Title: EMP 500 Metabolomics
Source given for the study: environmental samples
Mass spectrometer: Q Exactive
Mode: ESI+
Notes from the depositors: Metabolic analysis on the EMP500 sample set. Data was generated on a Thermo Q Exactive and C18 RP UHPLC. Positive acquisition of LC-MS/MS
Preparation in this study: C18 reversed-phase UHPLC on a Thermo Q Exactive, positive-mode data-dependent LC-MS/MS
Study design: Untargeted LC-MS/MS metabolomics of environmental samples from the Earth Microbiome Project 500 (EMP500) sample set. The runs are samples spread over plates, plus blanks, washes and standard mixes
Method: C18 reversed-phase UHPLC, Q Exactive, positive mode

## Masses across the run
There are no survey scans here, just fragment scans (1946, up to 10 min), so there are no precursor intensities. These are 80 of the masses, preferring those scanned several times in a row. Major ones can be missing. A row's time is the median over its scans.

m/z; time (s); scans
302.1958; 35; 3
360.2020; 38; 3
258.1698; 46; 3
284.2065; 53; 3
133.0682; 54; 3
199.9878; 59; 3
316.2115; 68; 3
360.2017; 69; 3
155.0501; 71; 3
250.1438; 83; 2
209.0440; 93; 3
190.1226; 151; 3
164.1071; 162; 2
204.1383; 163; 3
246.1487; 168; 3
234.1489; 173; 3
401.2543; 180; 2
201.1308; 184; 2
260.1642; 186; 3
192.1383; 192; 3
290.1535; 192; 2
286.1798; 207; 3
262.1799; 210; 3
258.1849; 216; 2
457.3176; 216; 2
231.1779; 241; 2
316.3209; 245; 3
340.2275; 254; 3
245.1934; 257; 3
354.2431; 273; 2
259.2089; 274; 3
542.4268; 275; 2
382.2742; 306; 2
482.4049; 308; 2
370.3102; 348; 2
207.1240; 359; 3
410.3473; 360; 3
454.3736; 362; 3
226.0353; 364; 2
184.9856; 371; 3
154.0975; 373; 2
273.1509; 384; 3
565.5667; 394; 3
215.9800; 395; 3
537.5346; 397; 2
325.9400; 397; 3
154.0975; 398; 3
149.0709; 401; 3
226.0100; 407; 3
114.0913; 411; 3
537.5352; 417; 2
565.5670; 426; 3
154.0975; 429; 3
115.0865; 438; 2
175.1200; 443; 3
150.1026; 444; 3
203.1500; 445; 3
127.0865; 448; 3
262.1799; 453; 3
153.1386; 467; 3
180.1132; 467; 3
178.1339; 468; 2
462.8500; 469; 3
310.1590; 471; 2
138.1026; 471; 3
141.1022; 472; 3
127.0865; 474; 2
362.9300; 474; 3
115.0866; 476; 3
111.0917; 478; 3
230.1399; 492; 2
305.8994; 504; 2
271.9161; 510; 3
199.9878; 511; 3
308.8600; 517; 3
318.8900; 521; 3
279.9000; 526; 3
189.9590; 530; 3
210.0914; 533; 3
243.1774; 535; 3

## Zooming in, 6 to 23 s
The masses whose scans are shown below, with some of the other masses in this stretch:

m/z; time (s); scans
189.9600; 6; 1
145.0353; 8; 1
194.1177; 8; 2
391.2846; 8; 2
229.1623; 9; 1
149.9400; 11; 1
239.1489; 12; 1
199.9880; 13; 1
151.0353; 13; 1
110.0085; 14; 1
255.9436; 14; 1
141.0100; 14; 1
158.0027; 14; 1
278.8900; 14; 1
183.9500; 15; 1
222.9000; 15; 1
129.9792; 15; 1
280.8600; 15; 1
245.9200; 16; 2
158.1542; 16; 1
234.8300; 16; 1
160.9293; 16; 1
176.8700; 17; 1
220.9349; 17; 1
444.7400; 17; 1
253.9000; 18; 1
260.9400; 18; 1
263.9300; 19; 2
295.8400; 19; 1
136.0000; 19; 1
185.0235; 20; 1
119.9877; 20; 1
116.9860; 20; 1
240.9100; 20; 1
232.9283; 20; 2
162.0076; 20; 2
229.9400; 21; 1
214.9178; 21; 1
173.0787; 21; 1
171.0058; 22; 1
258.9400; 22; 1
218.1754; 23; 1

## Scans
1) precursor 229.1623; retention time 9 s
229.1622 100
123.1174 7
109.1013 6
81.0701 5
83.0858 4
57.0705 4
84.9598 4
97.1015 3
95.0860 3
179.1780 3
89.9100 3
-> C13H25OS+; most likely C13H24OS as [M+H]+. No structure assigned.
Fragment ions: 229.1622 C13H25OS+ (precursor); 123.1174 C9H15+; 109.1013 C8H13+; 97.1015 C7H13+; 95.0860 C7H11+; 83.0858 C6H11+; 81.0701 C6H9+; 57.0705 C4H9+

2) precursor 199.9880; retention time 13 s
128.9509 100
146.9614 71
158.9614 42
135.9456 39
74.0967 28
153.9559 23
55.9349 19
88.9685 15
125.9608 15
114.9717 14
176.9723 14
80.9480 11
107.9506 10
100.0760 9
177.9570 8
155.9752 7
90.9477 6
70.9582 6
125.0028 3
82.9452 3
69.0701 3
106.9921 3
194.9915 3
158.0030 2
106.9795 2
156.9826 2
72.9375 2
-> Reads as inorganic or metal-containing ion.

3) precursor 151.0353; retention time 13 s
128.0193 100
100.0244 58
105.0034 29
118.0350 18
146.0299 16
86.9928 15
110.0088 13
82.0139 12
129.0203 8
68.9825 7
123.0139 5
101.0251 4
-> Probably not a sample metabolite as such: magnesium adduct ion, MgC5H7N2O2+.

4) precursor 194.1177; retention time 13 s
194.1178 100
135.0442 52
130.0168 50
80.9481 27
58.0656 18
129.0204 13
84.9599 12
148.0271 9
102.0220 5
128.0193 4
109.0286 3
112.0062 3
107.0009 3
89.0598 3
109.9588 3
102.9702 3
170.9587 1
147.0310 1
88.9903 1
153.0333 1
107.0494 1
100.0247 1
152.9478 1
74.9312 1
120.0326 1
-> Ion formula probably C11H16NO2+.

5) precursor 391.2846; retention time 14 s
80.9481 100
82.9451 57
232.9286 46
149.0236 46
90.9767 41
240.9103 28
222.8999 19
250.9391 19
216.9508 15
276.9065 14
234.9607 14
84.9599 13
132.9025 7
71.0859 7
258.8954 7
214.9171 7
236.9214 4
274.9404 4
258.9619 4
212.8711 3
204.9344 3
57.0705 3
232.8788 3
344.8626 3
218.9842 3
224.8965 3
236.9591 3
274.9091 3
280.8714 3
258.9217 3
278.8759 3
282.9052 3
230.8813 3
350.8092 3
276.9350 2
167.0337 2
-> Ion formula probably C24H39O4+. Some main peaks are unassigned, so the spectrum may be mixed.

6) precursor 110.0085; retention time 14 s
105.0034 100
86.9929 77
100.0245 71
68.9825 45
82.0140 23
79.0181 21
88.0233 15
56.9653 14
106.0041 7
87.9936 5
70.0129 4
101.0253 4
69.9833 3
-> Probably not a sample metabolite as such: magnesium adduct ion, MgC3H4NO2+.

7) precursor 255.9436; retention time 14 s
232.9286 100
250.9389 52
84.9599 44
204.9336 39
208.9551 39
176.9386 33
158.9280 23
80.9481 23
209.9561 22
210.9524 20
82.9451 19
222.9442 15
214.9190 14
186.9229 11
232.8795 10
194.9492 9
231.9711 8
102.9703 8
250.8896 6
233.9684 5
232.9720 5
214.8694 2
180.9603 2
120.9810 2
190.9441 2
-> Reads as inorganic or metal-containing ion.

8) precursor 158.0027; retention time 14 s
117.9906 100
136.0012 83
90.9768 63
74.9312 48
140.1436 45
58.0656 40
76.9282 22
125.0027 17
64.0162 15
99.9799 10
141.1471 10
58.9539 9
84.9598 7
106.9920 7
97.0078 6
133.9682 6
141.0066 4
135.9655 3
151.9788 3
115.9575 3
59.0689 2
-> No confident match or formula.

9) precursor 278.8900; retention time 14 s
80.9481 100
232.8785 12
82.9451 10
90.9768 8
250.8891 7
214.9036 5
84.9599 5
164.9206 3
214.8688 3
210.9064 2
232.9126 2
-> Reads as inorganic or metal-containing ion.

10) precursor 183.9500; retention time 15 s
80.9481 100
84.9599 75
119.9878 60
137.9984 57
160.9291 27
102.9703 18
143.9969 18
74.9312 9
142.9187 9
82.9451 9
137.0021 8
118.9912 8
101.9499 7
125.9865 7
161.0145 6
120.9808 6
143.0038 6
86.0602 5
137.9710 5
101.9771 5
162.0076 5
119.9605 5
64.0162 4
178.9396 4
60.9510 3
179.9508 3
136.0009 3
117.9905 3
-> Reads as inorganic or metal-containing ion.

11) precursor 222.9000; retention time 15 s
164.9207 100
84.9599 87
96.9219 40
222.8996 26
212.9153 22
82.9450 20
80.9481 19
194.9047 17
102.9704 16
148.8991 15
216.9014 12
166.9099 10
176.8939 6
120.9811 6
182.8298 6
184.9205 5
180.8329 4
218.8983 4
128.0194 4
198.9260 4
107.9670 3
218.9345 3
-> Reads as inorganic or metal-containing ion.

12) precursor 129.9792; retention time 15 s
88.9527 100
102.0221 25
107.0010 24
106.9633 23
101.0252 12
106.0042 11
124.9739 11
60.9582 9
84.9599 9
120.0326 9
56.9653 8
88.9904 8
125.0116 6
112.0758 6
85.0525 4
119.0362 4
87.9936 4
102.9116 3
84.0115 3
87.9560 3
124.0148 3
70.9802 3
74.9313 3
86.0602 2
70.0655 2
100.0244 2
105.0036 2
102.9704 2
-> Probably not a sample metabolite as such: nickel adduct ion, NiC3H6NO+.

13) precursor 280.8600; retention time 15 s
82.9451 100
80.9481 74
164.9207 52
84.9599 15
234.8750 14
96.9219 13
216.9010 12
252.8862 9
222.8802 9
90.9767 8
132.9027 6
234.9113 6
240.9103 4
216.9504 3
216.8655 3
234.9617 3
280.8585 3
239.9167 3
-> Reads as inorganic or metal-containing ion. A better scan would help confirm this.

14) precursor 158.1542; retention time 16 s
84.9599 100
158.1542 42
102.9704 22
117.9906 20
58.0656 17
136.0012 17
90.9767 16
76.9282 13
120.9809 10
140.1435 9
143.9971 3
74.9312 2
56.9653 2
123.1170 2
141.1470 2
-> Ion formula probably C9H20NO+. Some main peaks are unassigned, so the spectrum may be mixed.

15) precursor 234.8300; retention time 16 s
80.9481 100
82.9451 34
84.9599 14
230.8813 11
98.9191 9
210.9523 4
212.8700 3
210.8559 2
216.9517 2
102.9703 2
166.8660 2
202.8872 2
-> Reads as inorganic or metal-containing ion.

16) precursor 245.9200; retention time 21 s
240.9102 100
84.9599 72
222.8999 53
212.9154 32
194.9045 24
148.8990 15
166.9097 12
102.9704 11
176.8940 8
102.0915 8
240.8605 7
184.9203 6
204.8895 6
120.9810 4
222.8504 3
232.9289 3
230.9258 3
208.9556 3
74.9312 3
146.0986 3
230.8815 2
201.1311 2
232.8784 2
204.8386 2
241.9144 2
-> Reads as inorganic or metal-containing ion.

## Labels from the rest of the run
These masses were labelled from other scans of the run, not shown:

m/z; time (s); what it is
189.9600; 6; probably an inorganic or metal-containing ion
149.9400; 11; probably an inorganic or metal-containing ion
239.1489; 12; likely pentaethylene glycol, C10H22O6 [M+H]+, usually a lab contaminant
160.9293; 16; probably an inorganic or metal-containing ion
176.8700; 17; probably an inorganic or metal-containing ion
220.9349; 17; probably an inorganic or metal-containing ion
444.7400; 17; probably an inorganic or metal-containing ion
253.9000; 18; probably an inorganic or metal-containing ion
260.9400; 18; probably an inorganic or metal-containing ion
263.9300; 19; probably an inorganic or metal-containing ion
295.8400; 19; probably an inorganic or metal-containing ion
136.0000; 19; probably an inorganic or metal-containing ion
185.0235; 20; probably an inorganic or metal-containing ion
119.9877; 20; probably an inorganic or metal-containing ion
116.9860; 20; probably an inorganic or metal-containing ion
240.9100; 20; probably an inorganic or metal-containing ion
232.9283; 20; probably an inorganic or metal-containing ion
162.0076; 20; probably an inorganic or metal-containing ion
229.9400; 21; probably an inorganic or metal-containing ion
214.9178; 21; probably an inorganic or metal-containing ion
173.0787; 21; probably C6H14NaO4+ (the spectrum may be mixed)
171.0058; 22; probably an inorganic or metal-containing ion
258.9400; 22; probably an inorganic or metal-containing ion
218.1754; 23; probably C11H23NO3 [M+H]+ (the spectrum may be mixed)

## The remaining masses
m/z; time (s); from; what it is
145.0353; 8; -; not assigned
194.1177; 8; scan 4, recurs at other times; tentatively C11H16NO2+ (perhaps background, or a peak's tail)
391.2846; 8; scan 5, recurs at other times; tentatively C24H39O4+ (the spectrum may be mixed) (perhaps background, or a peak's tail)
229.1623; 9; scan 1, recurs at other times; probably C13H24OS [M+H]+ (perhaps background, or a peak's tail)
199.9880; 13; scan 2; probably an inorganic or metal-containing ion
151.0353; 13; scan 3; probably a magnesium adduct ion
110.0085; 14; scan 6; probably a magnesium adduct ion
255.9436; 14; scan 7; probably an inorganic or metal-containing ion
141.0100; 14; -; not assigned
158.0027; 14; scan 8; not assigned
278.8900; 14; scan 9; probably an inorganic or metal-containing ion
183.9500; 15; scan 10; probably an inorganic or metal-containing ion
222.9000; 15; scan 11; probably an inorganic or metal-containing ion
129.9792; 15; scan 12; probably a nickel adduct ion
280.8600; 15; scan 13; probably an inorganic or metal-containing ion
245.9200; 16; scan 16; probably an inorganic or metal-containing ion
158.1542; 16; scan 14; tentatively C9H20NO+ (the spectrum may be mixed)
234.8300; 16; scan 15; probably an inorganic or metal-containing ion